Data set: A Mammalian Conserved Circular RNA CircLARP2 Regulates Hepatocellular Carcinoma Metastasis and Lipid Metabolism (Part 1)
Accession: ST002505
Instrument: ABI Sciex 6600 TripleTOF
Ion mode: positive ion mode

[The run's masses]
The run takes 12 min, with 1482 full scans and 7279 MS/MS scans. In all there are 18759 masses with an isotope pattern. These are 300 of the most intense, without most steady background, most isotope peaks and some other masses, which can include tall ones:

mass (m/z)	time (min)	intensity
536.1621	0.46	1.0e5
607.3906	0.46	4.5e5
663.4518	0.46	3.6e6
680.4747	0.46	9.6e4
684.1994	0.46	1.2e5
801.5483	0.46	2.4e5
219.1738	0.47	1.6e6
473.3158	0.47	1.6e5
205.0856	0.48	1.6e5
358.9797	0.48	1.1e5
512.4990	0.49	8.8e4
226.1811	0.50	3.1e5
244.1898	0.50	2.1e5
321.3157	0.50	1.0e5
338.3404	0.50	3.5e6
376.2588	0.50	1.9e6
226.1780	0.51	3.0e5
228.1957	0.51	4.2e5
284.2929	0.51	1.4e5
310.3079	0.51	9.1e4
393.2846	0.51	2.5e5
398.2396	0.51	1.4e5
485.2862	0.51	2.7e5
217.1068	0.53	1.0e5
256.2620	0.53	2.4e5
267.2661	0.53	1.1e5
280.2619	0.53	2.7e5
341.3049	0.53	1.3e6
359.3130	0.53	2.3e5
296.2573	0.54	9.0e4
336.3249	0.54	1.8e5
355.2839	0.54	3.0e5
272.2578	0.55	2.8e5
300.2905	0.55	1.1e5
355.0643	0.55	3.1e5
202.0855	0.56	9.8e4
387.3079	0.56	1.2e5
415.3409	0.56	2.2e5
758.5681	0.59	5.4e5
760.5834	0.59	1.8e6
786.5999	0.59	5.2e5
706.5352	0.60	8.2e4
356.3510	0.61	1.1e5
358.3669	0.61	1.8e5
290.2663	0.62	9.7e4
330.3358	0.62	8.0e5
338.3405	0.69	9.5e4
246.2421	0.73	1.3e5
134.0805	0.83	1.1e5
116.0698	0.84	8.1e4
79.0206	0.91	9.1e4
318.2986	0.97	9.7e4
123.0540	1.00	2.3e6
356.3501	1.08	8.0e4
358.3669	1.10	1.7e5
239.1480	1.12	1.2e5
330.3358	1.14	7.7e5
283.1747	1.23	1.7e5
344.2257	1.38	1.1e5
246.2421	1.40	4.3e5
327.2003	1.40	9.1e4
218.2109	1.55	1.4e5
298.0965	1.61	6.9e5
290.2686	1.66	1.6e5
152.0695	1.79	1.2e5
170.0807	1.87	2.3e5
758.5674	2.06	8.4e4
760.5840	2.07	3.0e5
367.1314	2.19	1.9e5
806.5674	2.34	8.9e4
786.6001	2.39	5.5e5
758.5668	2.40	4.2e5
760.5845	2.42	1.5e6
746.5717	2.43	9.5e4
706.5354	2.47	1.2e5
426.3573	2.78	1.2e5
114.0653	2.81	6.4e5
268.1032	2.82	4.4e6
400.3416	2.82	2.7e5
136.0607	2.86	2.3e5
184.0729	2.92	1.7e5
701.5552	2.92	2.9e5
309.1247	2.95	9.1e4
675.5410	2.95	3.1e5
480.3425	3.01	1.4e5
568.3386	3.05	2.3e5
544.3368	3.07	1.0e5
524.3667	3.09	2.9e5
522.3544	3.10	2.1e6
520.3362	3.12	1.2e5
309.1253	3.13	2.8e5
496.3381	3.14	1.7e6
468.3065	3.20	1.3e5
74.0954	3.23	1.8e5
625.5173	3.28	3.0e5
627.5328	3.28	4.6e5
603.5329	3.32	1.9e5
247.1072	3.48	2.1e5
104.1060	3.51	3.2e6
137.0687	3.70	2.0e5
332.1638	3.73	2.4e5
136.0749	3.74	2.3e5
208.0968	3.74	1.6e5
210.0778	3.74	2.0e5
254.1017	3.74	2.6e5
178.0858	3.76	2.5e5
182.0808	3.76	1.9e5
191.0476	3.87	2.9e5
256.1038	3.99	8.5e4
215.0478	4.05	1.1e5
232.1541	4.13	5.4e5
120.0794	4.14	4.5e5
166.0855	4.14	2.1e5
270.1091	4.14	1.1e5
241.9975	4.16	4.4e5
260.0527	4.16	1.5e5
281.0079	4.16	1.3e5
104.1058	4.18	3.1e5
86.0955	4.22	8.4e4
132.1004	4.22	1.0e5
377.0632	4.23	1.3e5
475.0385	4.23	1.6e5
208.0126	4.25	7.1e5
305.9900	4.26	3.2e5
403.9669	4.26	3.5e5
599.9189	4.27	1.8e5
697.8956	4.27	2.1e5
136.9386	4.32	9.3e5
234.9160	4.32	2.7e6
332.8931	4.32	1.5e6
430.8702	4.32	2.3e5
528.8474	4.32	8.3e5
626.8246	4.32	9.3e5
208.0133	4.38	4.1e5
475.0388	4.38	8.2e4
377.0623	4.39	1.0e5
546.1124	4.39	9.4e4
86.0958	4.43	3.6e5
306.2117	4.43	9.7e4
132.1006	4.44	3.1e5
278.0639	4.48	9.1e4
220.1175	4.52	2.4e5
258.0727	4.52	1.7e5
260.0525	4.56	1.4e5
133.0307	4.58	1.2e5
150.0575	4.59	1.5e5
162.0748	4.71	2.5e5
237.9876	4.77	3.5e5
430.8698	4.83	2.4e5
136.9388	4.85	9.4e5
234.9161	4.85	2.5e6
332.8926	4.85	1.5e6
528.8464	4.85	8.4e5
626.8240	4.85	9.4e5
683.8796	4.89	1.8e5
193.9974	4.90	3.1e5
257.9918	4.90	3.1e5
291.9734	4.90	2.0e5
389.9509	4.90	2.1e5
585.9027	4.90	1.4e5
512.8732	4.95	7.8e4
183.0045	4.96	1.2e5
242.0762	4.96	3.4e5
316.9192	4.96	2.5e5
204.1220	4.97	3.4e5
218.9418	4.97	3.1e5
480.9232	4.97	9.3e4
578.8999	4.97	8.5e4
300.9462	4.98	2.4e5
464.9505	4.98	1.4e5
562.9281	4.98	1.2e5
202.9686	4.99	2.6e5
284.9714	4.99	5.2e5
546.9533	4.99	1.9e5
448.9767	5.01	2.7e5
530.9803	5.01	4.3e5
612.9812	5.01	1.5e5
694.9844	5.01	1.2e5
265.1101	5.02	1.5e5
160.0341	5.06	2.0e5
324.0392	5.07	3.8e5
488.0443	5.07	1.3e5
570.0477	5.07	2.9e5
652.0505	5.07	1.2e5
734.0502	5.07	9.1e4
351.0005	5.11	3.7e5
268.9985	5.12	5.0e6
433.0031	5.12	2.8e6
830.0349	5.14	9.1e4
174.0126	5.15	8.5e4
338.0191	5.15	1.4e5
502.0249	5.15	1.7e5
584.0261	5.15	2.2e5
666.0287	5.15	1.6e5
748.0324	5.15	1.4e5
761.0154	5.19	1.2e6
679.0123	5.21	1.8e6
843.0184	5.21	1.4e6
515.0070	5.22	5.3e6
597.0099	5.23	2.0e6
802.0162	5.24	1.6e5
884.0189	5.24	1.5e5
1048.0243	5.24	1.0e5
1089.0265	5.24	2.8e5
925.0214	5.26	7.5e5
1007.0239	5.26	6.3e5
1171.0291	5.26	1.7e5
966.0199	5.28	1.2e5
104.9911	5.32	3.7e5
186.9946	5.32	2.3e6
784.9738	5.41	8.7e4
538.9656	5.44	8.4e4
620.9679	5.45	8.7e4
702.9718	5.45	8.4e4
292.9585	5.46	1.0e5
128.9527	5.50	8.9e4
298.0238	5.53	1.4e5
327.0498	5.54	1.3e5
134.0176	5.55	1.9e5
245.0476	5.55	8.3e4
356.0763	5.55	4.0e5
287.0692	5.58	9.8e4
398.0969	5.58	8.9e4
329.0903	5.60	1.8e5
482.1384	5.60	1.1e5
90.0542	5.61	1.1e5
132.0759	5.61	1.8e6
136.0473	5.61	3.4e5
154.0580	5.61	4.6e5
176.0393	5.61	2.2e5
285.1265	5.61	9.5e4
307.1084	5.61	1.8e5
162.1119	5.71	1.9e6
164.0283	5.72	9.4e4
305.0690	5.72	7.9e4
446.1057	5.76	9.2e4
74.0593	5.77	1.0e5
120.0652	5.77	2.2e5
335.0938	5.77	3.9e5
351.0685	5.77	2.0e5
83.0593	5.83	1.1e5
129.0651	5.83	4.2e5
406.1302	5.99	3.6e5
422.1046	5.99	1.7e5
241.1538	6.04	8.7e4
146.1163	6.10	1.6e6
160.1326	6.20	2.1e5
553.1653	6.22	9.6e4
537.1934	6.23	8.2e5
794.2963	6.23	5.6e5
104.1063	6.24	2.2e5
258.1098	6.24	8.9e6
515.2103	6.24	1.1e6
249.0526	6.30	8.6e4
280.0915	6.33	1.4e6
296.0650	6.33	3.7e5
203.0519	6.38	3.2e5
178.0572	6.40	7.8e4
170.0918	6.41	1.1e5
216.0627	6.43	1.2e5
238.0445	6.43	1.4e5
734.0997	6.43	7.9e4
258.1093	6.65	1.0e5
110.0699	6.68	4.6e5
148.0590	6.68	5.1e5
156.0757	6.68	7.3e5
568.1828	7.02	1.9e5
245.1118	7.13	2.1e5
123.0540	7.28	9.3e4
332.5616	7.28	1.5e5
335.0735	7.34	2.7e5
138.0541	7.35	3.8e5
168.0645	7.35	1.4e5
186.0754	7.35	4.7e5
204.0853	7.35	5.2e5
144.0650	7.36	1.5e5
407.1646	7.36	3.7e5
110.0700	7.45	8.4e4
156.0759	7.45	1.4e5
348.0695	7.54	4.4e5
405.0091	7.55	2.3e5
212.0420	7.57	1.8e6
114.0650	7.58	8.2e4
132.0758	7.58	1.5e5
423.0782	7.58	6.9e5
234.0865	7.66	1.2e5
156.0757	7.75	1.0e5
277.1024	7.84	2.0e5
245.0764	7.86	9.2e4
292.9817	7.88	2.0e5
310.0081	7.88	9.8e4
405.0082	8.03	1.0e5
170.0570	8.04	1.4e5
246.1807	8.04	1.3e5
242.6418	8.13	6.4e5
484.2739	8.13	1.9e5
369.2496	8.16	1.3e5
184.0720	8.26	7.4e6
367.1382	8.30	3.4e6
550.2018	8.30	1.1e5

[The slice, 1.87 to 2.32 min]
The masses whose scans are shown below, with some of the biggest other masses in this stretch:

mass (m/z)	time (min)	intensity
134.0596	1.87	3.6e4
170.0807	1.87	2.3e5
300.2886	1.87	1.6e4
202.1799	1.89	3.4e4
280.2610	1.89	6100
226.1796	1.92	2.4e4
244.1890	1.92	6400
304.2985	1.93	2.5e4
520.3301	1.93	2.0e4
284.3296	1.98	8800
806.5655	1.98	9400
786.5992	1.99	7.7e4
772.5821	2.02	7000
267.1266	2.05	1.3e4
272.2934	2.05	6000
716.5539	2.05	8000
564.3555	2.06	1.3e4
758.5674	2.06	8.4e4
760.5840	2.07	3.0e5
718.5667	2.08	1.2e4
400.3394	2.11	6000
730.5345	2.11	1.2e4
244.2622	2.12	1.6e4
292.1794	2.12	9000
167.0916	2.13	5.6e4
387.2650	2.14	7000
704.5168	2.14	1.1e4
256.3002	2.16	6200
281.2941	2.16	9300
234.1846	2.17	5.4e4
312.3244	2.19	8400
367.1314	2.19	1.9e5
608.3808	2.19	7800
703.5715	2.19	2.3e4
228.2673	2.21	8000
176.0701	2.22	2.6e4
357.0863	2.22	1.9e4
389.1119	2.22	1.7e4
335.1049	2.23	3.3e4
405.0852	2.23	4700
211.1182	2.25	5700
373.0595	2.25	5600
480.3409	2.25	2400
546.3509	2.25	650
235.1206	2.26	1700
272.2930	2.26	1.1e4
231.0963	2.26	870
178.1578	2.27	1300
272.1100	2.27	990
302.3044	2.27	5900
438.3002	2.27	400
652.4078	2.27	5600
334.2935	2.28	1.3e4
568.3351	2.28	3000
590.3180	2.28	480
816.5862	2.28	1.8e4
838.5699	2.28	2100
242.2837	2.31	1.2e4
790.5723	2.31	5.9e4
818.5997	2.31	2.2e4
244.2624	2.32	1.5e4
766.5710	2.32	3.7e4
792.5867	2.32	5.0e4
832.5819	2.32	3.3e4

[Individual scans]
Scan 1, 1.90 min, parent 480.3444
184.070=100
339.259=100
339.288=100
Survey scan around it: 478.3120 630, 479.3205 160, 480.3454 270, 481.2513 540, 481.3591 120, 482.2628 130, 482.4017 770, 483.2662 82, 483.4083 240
Best ion formula, uncertain: C24H51NO6P+. This scan alone may not settle the call.

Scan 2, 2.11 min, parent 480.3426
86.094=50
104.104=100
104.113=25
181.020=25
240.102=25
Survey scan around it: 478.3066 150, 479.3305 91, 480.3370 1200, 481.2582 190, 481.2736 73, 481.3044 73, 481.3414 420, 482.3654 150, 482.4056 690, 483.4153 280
Best ion formula, uncertain: C24H51NO6P+.

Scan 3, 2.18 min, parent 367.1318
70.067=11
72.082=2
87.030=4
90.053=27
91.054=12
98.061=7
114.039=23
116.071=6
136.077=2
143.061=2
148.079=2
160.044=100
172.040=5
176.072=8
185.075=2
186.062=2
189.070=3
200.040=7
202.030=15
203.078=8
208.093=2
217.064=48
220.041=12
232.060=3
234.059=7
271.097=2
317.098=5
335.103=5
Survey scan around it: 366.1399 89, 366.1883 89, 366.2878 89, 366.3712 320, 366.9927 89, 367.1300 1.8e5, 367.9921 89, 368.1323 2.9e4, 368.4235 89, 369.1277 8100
[M+H]+ of C17H22N2O5S; a weak lead is COC(=O)C(NC(=O)Cc1ccccc1)C1NC(C(=O)O)C(C)(C)S1 or something close to it. Estimated probability 0.51.
Annotated peaks:
  90.053 C3H8NO2+
  91.054 C7H7+
  98.061 C5H8NO+
  116.071 C5H10NO2+
  160.044 C6H10NO2S+
  172.040 C10H6NO2+ (loss of C7H17NO3S)
  176.072 C10H10NO2+ (loss of C7H13NO3S)
  220.041 C11H10NO2S+ (loss of C6H13NO3)
  234.059 C12H12NO2S+ (loss of C5H11NO3)
  317.098 C16H17N2O3S+
  335.103 C16H19N2O4S+ (loss of CH4O)
Structure candidates for C17H22N2O5S [M+H]+, most likely first:
  COC(=O)C(NC(=O)Cc1ccccc1)C1NC(C(=O)O)C(C)(C)S1 (29%)
  not listed (71%)

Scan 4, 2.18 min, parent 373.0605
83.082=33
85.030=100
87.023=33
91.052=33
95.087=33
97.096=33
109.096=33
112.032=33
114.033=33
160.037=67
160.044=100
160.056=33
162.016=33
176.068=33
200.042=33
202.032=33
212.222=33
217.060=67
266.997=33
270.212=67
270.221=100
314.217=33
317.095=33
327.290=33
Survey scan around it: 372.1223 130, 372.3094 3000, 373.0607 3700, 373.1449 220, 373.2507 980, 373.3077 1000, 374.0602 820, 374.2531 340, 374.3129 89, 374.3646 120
Ion formula C16H18KN2O4S+; adduct and structure open. Another ion of the same compound would help confirm this.

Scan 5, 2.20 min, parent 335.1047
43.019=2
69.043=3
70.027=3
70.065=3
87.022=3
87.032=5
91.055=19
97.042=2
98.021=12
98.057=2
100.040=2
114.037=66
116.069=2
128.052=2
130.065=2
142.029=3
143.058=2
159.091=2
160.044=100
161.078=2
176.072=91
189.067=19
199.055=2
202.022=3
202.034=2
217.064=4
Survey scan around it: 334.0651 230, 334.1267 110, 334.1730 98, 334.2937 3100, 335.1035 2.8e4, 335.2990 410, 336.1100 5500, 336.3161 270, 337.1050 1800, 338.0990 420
Appears at about the same time as scan 4, and together they fit one molecule, C16H18N2O4S, as [M+K]+ there and [M+H]+ here. Neutral formula C16H18N2O4S ([M+H]+); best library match Penicillin G, SMILES OC(=O)C1N2C(=O)C(N=C(O)Cc3ccccc3)C2SC1(C)C. Compound class: Carboxylic acids and derivatives.
Annotated peaks:
  70.065 C4H8N+
  91.055 C7H7+ benzyl/tropylium
  114.037 C5H8NS+
  128.052 C6H10NS+
  160.044 C6H10NO2S+ (loss of C10H9NO2)
  176.072 C10H10NO2+ (loss of C6H9NO2S)
  189.067 C10H9N2O2+ (loss of C6H10O2S)

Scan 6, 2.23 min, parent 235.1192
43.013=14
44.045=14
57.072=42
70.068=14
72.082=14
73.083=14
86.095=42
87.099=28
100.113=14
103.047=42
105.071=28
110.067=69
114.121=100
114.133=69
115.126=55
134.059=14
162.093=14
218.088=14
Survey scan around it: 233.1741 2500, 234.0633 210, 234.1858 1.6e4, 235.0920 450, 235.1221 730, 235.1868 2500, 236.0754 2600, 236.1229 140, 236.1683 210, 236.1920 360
Ion formula C11H15N4O2+; adduct and structure open. This scan alone may not settle the call. Much of the strong signal is not assigned to this ion. The spectrum may be mixed.

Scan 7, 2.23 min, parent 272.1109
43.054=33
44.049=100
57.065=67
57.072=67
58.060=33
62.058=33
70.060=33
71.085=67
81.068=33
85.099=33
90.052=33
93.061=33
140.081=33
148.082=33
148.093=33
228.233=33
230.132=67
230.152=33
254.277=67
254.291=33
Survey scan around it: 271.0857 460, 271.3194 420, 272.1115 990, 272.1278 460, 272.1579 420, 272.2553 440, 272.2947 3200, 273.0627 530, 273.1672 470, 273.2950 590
Best ion formula, uncertain: C10H19NNaO6+. Another ion of the same compound would help confirm this. The spectrum may be mixed.

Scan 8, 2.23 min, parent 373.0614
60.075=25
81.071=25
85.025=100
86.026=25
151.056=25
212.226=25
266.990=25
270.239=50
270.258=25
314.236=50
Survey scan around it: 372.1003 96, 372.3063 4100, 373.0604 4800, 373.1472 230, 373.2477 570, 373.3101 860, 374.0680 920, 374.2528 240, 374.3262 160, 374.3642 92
Appears at about the same time as scan 5, and together they fit one molecule, C16H18N2O4S, as [M+H]+ there and [M+K]+ here. The ion is then C16H18KN2O4S+.

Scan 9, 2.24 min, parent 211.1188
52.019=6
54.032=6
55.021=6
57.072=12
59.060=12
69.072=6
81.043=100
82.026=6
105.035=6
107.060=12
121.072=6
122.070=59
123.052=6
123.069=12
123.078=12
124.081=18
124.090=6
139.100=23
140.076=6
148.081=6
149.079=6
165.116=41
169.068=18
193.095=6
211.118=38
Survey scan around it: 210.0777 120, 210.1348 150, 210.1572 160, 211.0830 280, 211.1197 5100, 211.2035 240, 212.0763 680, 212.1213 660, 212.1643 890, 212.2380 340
Best ion formula, uncertain: C9H15N4O2+. This spectrum alone may not be enough to confirm it.

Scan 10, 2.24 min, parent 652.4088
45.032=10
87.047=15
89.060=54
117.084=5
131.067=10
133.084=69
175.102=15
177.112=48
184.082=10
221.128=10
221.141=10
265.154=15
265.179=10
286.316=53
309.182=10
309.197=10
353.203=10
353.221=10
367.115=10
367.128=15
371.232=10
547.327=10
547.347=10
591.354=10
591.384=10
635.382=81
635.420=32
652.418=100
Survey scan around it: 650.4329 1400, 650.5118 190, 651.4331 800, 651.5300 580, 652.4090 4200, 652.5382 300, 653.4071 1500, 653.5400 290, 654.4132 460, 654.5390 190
Neutral losses: NH3 to 635.382. Fragments with one fitting formula: 89.060 C4H9O2+, 45.032 C2H5O+. Formula: undetermined. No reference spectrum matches.

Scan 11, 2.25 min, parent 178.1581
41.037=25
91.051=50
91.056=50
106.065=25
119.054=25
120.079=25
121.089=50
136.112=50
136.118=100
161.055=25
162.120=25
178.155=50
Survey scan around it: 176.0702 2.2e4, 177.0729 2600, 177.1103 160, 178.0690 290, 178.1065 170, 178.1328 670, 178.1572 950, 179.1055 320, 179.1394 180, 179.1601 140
Neutral losses: C3H6 to 136.112. Fragments with one fitting formula: 106.065 C7H8N+, 41.037 C3H5+. Formula: undetermined. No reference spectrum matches. The spectrum may be mixed.

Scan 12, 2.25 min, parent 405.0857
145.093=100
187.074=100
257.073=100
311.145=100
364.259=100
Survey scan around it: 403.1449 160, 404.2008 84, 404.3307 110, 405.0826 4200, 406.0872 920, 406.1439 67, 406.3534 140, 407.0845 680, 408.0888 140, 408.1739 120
Comes out with scan 3, and together they fit one molecule, C17H22N2O5S, as [M+H]+ there and [M+K]+ here. That would make the ion C17H22KN2O5S+.

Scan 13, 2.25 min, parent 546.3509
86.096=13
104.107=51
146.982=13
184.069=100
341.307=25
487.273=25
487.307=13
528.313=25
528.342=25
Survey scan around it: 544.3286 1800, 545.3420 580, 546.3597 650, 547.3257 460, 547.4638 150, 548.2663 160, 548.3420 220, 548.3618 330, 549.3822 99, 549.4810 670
Ion formula C26H54NNaO7P+; adduct and structure open.

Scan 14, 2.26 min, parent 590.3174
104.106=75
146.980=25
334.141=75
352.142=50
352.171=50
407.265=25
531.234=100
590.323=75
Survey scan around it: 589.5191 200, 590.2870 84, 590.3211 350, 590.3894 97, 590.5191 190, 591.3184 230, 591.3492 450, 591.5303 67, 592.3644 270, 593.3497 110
Best ion formula, uncertain: C30H50NNaO7P+. Another ion of the same compound would help confirm this. Estimated probability 0.77. The spectrum may be mixed.
Annotated peaks:
  104.106 C5H14NO+
  590.323 C30H50NNaO7P+ (precursor)

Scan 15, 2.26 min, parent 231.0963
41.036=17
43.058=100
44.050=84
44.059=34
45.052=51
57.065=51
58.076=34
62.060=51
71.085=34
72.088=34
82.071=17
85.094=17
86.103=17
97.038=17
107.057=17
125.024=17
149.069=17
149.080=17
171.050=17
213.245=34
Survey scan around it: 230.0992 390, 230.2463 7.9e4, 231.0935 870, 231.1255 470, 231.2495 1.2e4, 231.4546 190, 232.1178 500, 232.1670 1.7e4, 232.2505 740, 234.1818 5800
Fragments with one fitting formula: 71.085 C5H11+, 62.060 C2H8NO+, 44.050 C2H6N+. Formula: undetermined. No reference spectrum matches. The spectrum may be mixed.

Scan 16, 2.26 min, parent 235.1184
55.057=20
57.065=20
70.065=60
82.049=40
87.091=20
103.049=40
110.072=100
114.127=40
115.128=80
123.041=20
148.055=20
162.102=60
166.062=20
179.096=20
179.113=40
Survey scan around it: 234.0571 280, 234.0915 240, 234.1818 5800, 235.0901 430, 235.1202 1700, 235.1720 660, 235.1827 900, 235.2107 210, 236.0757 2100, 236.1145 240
[M+H]+ of C11H14N4O2, probably Cyclo(his-pro), O=C1C(Cc2cnc[nH]2)N=C(O)C2CCCN12. Estimated probability 0.79. Class: Carboxylic acids and derivatives. The spectrum may be mixed.
Annotated peaks:
  70.065 C4H8N+ pyrrolinium (proline/pyrrolidine immonium)
  87.091 C4H11N2+ (loss of C7H4N2O2)
  103.049 C3H7N2O2+ (loss of C8H8N2)
  110.072 C5H8N3+ histidine immonium
  162.102 C9H12N3+ (loss of C2H3NO2)
  166.062 C7H8N3O2+ (loss of C4H7N)
Structure candidates for C11H14N4O2 [M+H]+, most likely first:
  Cyclo(his-pro), O=C1C(Cc2cnc[nH]2)N=C(O)C2CCCN12 (79%)
  not listed (21%)

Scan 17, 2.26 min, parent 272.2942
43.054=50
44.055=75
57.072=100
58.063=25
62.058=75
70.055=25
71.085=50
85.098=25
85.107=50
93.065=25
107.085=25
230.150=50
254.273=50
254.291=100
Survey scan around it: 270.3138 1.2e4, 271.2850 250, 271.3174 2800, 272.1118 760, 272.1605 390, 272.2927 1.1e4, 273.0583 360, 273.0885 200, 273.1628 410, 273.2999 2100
Fragments with one fitting formula: 71.085 C5H11+, 43.054 C3H7+. Formula: undetermined. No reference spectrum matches.

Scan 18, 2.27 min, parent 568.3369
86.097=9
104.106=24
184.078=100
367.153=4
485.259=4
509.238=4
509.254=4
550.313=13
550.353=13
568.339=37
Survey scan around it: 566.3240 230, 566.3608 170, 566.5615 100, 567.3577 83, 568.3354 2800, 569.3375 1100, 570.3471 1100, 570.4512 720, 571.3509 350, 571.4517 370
Ion formula C30H51NO7P+; adduct and structure open. This scan alone may not settle the call. Much of the strong signal is not assigned to this ion.

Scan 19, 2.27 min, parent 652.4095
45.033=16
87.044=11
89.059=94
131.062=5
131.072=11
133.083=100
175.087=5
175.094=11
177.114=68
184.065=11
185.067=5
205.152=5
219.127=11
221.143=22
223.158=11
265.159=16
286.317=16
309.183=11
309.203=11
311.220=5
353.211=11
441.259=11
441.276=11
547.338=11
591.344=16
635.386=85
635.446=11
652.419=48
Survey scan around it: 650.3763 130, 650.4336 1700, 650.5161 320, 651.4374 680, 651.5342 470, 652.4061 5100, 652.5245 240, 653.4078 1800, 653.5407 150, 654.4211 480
Ion formula C28H62NO15+; adduct and structure open. Estimated probability 1.00. Class: Organooxygen compounds.
Annotated peaks:
  45.033 C2H5O+
  87.044 C4H7O2+
  89.059 C4H9O2+
  265.159 C19H21O+
  309.183 C21H25O2+
  311.220 C18H31O4+
  353.211 C23H29O3+
  635.386 C28H59O15+ (loss of NH3)

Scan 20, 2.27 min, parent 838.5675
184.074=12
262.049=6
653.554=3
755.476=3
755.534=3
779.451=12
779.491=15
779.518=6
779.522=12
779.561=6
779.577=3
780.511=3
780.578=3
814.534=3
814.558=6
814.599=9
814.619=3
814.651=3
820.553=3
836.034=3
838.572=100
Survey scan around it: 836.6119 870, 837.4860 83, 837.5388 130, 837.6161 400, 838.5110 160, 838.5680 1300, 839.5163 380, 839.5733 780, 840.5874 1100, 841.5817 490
Neutral losses: H2O to 820.553, C3H9N to 779.491. Formula: undetermined. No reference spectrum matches.

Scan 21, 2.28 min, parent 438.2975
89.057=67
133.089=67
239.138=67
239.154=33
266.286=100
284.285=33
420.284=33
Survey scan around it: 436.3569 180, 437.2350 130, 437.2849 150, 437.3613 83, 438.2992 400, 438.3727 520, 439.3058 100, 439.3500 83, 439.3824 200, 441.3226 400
Ion formula C21H45NO6P+; adduct and structure open. Estimated probability 0.93.
Annotated peaks:
  239.138 C10H24O4P+ (loss of C11H21NO2)
  266.286 C18H36N+ (loss of C3H9O6P)
  420.284 C21H43NO5P+ (loss of H2O)

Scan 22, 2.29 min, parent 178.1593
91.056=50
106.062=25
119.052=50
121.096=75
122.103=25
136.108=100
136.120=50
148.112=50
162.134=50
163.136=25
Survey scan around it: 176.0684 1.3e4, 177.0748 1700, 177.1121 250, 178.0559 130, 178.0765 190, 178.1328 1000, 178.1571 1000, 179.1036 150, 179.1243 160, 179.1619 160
Ion formula C12H20N+; adduct and structure open. This scan alone may not settle the call. Much of the strong signal is not assigned to this ion. The spectrum may be mixed.

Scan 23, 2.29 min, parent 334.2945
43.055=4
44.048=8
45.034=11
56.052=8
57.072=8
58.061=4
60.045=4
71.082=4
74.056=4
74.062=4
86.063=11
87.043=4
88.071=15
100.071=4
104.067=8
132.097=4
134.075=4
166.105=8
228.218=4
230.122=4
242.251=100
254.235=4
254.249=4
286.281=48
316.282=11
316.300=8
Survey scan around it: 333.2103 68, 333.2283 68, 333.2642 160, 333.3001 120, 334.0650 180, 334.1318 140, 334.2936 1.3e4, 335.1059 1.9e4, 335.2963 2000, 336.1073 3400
Ion formula C18H40NO4+; adduct and structure open. This scan alone may not settle the call. Much of the strong signal is not assigned to this ion.

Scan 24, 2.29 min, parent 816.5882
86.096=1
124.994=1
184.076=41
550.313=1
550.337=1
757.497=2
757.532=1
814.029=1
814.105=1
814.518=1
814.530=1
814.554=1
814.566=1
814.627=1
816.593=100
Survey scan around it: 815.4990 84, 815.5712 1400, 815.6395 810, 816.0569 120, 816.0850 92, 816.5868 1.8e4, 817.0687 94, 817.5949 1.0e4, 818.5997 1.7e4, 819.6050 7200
Best ion formula, uncertain: C46H84NNaO7P+. Estimated probability 0.86. Class: Glycerophospholipids. Another ion of the same compound would help confirm this.
Annotated peaks:
  184.076 C12H10NO+
  816.593 C46H84NNaO7P+ (precursor)

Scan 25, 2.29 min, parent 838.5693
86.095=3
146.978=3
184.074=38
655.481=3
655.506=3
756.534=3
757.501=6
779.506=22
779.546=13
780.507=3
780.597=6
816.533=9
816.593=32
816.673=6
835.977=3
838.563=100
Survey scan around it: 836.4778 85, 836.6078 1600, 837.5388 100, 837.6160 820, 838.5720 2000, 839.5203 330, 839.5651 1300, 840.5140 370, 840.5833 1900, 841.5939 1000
Best ion formula, uncertain: C45H86KNO8P+. Another ion of the same compound would help confirm this.

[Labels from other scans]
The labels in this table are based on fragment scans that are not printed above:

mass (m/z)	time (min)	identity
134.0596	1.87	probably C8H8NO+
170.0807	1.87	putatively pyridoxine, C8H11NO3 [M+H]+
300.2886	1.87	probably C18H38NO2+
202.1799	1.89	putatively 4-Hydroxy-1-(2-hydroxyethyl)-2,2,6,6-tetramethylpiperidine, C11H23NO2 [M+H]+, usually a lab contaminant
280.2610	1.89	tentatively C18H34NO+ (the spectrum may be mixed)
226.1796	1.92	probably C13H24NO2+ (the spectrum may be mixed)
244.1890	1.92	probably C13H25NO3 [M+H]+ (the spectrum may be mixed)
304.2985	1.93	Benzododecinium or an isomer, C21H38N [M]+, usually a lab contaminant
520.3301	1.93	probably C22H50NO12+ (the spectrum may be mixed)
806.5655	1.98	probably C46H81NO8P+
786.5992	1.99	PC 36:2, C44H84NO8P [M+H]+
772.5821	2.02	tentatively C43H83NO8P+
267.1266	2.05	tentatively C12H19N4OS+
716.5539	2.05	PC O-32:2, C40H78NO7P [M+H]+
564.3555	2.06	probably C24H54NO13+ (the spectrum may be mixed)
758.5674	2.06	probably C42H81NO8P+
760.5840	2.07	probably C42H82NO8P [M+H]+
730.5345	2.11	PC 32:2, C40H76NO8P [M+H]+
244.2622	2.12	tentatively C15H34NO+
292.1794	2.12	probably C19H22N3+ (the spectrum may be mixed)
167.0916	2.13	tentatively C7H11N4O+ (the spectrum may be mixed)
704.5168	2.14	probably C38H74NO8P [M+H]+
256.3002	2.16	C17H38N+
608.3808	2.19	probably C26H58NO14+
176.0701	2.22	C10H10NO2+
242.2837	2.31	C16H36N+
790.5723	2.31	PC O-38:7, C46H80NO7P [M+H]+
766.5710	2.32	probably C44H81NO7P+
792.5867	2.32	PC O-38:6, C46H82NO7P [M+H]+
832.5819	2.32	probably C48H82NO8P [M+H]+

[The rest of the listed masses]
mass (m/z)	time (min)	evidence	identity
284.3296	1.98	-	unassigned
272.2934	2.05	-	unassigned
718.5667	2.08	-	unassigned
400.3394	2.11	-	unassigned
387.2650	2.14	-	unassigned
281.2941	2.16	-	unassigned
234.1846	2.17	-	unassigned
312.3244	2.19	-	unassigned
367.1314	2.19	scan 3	tentatively COC(=O)C(NC(=O)Cc1ccccc1)C1NC(C(=O)O)C(C)(C)S1 or an isomer, C17H22N2O5S [M+H]+
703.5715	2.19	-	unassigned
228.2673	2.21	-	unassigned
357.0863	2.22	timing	probably [M+Na]+ of the molecule that gives 335.1049 (putatively Penicillin G)
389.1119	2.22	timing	probably [M+Na]+ of the molecule that gives 367.1314 (C17H22N2O5S)
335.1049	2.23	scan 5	putatively Penicillin G, C16H18N2O4S [M+H]+
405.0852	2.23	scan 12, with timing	probably [M+K]+ of the molecule that gives 367.1314 (C17H22N2O5S)
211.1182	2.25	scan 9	tentatively C9H15N4O2+
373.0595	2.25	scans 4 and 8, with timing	probably [M+K]+ of the molecule that gives 335.1049 (putatively Penicillin G)
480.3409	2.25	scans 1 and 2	tentatively C24H51NO6P+
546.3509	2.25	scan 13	probably C26H54NNaO7P+
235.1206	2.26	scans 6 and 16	likely Cyclo(his-pro), C11H14N4O2 [M+H]+ (the spectrum may be mixed)
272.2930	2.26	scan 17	unassigned
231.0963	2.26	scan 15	unassigned
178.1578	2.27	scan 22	probably C12H20N+ (the spectrum may be mixed)
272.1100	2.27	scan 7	tentatively C10H19NNaO6+ (the spectrum may be mixed)
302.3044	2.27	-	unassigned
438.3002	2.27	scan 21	C21H45NO6P+
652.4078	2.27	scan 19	C28H62NO15+
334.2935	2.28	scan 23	probably C18H40NO4+ (the spectrum may be mixed)
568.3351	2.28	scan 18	probably C30H51NO7P+ (the spectrum may be mixed)
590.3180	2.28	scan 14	tentatively C30H50NNaO7P+ (the spectrum may be mixed)
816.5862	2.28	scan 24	tentatively C46H84NNaO7P+
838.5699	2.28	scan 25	tentatively C45H86KNO8P+
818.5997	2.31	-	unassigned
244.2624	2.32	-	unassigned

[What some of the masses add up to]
- At 2.19 min, 3 masses probably come from one molecule, tentatively COC(=O)C(NC(=O)Cc1ccccc1)C1NC(C(=O)O)C(C)(C)S1 or an isomer (C17H22N2O5S): 367.1314 [M+H]+, 389.1119 [M+Na]+ and 405.0852 [M+K]+.
- At 2.23 min, 3 masses probably come from one molecule, putatively Penicillin G (C16H18N2O4S): 335.1049 [M+H]+, 357.0863 [M+Na]+ and 373.0595 [M+K]+.